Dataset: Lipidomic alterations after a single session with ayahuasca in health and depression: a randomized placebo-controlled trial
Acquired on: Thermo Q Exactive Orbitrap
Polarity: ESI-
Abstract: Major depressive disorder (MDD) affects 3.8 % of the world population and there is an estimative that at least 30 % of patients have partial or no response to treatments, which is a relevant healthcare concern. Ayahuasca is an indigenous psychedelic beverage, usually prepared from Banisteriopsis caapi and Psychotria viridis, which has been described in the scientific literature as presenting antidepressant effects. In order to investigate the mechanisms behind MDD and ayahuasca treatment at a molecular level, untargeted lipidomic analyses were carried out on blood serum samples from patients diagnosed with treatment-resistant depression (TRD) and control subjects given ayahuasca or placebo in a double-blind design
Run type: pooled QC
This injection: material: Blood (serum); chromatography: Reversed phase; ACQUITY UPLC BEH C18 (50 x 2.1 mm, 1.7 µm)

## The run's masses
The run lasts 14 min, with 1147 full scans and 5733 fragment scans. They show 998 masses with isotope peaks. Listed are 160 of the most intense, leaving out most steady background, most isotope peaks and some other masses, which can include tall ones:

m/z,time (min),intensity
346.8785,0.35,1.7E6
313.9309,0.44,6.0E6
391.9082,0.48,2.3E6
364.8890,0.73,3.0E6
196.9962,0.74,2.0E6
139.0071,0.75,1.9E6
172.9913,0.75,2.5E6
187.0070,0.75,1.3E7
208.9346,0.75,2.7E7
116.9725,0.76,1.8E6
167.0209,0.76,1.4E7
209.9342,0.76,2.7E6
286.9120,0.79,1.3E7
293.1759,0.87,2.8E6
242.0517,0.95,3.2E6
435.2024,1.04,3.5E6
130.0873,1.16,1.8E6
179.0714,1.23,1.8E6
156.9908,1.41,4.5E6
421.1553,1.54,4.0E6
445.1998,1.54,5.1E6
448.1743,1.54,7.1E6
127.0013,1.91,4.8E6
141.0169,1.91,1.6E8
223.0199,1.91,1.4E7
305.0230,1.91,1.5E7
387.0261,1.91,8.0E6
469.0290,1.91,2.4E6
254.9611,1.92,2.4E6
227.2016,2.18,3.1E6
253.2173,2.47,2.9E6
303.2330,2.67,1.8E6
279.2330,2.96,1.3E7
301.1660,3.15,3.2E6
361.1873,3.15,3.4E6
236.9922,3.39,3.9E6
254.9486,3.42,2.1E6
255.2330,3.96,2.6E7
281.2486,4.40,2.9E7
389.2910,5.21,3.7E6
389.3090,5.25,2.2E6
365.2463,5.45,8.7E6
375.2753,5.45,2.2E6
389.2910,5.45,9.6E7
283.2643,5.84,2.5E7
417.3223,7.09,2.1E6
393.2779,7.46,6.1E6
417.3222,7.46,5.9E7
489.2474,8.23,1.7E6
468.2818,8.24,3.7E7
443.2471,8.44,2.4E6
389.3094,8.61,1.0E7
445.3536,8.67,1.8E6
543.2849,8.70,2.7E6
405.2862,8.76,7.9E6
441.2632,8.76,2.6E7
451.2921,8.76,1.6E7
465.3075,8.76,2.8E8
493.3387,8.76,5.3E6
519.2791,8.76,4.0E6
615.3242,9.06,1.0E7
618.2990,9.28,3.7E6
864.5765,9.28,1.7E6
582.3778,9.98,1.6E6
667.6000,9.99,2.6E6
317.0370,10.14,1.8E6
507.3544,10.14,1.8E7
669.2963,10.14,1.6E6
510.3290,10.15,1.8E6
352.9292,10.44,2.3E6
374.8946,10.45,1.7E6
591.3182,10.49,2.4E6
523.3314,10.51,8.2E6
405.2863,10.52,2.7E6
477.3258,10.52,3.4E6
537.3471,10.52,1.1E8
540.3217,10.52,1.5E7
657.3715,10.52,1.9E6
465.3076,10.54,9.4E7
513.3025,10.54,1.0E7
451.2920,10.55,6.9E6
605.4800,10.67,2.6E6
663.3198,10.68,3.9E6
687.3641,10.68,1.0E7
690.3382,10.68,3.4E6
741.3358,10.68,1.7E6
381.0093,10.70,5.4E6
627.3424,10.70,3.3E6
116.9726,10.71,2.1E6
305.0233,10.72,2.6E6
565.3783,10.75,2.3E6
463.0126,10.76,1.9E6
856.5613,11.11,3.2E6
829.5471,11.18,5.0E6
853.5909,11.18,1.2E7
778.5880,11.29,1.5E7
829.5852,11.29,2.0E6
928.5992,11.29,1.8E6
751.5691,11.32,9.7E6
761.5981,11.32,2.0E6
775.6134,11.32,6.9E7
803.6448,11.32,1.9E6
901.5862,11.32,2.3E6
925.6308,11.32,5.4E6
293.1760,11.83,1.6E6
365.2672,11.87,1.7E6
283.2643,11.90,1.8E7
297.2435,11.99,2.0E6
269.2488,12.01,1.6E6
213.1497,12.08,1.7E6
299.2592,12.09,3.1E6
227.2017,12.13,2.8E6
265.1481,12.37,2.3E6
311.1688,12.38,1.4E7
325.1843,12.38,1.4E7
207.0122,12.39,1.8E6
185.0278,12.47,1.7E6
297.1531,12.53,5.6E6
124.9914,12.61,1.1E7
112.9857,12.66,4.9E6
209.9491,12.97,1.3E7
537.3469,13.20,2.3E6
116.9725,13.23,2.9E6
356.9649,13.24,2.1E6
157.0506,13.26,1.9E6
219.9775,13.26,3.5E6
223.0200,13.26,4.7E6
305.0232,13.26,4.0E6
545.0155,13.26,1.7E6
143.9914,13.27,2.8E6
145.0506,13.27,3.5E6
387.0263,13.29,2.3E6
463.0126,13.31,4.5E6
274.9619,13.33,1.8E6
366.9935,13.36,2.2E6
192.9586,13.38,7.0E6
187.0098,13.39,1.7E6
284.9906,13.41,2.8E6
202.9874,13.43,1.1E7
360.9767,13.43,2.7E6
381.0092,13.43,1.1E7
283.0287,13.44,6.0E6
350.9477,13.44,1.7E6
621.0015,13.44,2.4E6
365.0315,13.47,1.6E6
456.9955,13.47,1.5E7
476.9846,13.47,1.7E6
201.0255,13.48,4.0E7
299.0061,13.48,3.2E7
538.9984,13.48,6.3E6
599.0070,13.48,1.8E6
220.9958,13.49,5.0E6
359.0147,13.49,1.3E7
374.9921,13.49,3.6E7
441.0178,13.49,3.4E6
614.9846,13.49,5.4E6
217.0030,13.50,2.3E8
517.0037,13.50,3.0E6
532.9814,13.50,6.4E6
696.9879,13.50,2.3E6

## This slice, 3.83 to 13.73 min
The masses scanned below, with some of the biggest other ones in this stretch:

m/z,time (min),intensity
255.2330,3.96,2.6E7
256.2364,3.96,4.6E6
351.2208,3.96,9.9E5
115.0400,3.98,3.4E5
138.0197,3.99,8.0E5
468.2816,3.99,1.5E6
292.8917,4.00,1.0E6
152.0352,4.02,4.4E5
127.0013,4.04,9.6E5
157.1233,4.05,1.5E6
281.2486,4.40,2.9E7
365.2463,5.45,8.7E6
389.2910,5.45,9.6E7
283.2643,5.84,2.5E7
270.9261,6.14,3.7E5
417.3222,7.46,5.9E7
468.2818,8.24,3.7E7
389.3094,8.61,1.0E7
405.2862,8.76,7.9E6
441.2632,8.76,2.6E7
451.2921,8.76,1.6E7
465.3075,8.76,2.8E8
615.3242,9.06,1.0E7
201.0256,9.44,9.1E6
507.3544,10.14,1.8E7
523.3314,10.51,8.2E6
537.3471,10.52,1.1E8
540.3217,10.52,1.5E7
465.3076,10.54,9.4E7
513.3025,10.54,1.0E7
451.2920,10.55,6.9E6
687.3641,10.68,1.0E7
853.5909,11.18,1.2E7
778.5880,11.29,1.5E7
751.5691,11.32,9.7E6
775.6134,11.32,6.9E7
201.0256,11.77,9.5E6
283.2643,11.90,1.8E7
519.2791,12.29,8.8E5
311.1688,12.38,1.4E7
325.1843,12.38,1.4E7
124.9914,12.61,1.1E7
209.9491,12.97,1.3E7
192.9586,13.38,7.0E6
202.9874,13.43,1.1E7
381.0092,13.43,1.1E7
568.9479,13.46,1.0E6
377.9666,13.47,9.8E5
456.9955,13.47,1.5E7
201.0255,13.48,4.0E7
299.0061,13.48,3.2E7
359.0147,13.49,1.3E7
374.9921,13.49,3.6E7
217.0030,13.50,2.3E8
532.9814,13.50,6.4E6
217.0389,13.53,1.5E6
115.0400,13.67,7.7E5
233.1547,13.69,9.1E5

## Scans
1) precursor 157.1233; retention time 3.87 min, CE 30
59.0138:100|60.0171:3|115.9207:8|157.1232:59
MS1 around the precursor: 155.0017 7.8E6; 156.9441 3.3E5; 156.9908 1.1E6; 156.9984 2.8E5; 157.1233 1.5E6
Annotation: [M-H]- of C9H18O2; best candidate, uncertain: Heptyl acetate, CCCCCCCOC(C)=O. (p = 0.66) The spectrum may be mixed.
Peak formulas, by exact mass: 157.1232: C9H17O2- (precursor); 59.0138: C2H3O2-
Ranked candidates for C9H18O2 [M-H]-: Heptyl acetate, CCCCCCCOC(C)=O: 66%; none of these: 34%

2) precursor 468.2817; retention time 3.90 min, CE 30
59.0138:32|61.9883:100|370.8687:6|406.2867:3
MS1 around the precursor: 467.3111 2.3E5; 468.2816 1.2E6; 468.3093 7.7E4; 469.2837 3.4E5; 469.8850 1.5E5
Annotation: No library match. Formula candidates: C21H42NO10- 0.78. Small ions: 59.0138 C2H3O2-.

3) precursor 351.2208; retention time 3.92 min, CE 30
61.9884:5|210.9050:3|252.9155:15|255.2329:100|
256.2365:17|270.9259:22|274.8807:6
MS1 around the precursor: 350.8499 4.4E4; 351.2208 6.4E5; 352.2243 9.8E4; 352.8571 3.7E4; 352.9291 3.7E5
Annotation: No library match. Formula candidates: C17H35O5S- 0.23.

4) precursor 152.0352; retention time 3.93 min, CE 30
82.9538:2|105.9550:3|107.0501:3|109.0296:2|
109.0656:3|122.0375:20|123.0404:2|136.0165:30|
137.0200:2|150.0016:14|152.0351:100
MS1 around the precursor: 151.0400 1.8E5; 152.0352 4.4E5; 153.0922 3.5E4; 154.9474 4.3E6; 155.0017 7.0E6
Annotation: Tentatively 4-methyl-2-nitrophenol, Cc1ccc(O)c([N+](=O)[O-])c1 or a related isomer (C7H7NO3, [M-H]-).

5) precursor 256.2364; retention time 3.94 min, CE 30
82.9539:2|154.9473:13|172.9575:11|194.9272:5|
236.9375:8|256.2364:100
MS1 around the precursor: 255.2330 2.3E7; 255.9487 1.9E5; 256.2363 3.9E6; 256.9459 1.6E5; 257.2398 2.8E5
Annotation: Composition C16H31O2-; not identified further. The selected precursor is its M+1 isotope peak.

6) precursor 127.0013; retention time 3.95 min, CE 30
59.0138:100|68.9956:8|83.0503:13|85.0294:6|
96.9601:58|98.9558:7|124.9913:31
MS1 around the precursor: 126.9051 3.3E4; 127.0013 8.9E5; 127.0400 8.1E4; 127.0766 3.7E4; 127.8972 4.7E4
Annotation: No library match. No confident formula. Small ions: 59.0138 C2H3O2-.

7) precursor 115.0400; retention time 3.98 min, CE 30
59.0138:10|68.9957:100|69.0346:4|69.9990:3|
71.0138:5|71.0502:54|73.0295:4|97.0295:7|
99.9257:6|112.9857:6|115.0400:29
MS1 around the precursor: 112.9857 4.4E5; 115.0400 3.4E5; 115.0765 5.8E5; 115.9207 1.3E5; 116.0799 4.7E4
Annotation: Likely formula C5H8O3 ([M-H]-, ion C5H7O3-). The spectrum may be mixed.

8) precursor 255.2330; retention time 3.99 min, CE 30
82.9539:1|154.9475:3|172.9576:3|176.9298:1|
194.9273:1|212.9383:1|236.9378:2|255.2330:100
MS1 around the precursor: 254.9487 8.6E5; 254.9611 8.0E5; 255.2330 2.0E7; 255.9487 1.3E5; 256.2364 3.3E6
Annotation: Composition C16H31O2-; not identified further.

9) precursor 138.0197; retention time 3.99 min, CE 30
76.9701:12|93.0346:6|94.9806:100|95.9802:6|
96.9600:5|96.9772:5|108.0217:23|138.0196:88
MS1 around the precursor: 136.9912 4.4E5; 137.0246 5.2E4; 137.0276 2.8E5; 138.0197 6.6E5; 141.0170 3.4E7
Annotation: Composition C6H4NO3-; not identified further. Much of the strong signal is not assigned to this ion.

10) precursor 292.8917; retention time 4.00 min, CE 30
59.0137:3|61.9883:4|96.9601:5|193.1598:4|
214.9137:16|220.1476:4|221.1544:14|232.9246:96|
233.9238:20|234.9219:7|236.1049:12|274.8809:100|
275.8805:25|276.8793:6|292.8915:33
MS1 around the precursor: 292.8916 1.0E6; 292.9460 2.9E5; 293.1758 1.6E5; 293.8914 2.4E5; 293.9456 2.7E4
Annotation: Likely inorganic or metal-containing ion. (p = 0.80)

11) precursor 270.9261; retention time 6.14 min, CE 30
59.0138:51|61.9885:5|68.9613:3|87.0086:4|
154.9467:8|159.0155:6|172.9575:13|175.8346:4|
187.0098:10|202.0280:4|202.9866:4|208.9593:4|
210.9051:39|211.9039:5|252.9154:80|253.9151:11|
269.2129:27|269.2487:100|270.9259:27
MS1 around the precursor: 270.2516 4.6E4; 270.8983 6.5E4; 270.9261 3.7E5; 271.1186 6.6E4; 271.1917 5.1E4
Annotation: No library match. No confident formula. Precursor loses H2O to 252.9154, C2H4O2 to 210.9051. Small ions: 59.0138 C2H3O2-.

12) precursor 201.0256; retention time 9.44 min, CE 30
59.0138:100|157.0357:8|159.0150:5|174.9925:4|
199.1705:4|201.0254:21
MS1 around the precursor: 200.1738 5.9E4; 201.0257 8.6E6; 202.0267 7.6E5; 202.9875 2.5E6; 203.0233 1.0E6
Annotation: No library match. Formula candidates: C5H13O4S2- 0.12.

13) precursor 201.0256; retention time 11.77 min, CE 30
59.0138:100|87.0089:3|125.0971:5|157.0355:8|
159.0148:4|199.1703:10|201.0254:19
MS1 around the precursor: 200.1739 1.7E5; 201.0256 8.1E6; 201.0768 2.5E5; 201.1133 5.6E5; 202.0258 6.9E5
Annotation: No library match. Formula candidates: C5H13O4S2- 0.11.

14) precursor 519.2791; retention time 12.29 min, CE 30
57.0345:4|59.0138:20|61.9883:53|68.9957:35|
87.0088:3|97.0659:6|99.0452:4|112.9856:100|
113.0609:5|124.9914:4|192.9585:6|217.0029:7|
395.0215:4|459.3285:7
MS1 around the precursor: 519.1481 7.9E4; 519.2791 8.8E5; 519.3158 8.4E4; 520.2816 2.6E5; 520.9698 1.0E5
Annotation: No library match. No confident formula. Small ions: 113.0609 C6H9O2-, 97.0659 C6H9O-, 59.0138 C2H3O2-.

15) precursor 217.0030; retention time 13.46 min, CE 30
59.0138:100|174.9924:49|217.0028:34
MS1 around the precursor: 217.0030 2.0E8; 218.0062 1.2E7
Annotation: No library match. No confident formula. Precursor loses C2H2O to 174.9924. Small ions: 59.0138 C2H3O2-.

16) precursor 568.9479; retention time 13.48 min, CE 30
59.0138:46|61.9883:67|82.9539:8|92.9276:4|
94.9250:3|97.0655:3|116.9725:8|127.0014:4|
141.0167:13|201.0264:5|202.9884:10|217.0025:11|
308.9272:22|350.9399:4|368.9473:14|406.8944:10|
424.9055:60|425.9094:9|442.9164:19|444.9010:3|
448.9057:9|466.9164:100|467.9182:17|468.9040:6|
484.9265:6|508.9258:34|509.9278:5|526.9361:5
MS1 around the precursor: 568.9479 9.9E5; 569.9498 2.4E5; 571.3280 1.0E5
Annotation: Likely inorganic or metal-containing ion. (p = 0.80)

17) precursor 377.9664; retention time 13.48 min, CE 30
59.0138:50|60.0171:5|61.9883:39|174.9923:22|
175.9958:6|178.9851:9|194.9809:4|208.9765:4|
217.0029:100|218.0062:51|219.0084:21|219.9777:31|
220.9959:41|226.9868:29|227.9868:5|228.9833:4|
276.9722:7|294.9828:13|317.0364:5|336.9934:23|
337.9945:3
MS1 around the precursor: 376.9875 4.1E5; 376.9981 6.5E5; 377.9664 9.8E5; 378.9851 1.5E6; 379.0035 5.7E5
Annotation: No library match. Formula candidates: C12H6ClFNO10- 0.22. Small ions: 59.0138 C2H3O2-.

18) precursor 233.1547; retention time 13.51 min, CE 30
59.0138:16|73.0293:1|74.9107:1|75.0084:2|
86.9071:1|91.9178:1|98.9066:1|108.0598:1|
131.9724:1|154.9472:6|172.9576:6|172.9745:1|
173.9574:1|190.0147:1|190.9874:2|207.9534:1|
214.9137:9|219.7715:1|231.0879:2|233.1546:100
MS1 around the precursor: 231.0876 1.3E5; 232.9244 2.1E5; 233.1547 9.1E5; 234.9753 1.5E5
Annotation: Likely formula C15H22O2 ([M-H]-, ion C15H21O2-).

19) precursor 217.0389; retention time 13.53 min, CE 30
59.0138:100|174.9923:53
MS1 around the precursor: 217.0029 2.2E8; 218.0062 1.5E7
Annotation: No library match. Formula candidates: C5H13O7S- 0.23. Precursor loses C3H6 to 174.9923. Small ions: 59.0138 C2H3O2-. The spectrum may be mixed.

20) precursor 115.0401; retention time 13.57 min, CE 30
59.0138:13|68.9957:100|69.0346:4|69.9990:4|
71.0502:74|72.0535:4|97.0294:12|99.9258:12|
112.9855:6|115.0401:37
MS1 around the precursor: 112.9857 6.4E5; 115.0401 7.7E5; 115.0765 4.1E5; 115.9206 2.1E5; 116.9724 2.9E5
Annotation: Likely formula C5H8O3 ([M-H]-, ion C5H7O3-).

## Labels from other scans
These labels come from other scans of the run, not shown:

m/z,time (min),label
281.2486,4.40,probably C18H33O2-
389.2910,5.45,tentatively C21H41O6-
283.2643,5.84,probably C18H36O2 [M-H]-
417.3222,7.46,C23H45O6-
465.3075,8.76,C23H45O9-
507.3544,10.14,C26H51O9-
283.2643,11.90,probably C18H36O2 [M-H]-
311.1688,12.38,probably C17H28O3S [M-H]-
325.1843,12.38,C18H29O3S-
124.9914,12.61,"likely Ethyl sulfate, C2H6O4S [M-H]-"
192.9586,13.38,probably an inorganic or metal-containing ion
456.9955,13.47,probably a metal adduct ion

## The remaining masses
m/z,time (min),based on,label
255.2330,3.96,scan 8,probably C16H31O2-
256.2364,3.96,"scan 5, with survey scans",probably an isotope peak of 255.2330
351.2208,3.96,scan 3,unknown
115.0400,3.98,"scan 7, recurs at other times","probably C5H8O3 [M-H]- (the spectrum may be mixed) (perhaps background, or a peak's tail)"
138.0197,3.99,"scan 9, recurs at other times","probably C6H4NO3- (the spectrum may be mixed) (perhaps background, or a peak's tail)"
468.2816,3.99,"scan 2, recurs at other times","unknown (perhaps background, or a peak's tail)"
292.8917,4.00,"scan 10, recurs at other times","probably an inorganic or metal-containing ion (perhaps background, or a peak's tail)"
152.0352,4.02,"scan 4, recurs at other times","tentatively 4-methyl-2-nitrophenol or an isomer, C7H7NO3 [M-H]- (perhaps background, or a peak's tail)"
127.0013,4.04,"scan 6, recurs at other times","unknown (perhaps background, or a peak's tail)"
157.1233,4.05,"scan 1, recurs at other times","tentatively Heptyl acetate, C9H18O2 [M-H]- (the spectrum may be mixed) (perhaps background, or a peak's tail)"
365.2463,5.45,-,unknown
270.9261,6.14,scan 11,unknown
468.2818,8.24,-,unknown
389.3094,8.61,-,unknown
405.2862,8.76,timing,probably [M-H]- of the molecule that gives 465.3075 (C21H42O7)
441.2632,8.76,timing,probably [M+Cl]- of the molecule that gives 465.3075 (C21H42O7)
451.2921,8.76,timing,probably [M+HCOO]- of the molecule that gives 465.3075 (C21H42O7)
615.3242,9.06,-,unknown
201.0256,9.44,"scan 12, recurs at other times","unknown (perhaps background, or a peak's tail)"
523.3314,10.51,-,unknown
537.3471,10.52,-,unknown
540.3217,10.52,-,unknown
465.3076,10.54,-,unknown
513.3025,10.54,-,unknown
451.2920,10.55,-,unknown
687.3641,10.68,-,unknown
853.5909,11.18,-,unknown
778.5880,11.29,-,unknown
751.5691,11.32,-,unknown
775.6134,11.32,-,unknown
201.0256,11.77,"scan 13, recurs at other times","unknown (perhaps background, or a peak's tail)"
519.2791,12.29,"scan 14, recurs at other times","unknown (perhaps background, or a peak's tail)"
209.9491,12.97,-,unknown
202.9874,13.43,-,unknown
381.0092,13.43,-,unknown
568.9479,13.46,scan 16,probably an inorganic or metal-containing ion
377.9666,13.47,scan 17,unknown
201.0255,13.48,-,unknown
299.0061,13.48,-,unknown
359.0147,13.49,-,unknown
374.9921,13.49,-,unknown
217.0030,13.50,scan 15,unknown
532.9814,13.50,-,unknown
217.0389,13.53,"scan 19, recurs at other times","unknown (perhaps background, or a peak's tail)"
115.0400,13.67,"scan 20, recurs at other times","probably C5H8O3 [M-H]- (perhaps background, or a peak's tail)"
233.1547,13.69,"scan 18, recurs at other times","probably C15H22O2 [M-H]- (perhaps background, or a peak's tail)"

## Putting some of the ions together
- At 8.76 min, 4 masses probably come from one molecule, C21H42O7: 465.3075 [M+CH3COO]-, 405.2862 [M-H]-, 451.2921 [M+HCOO]- and 441.2632 [M+Cl]-.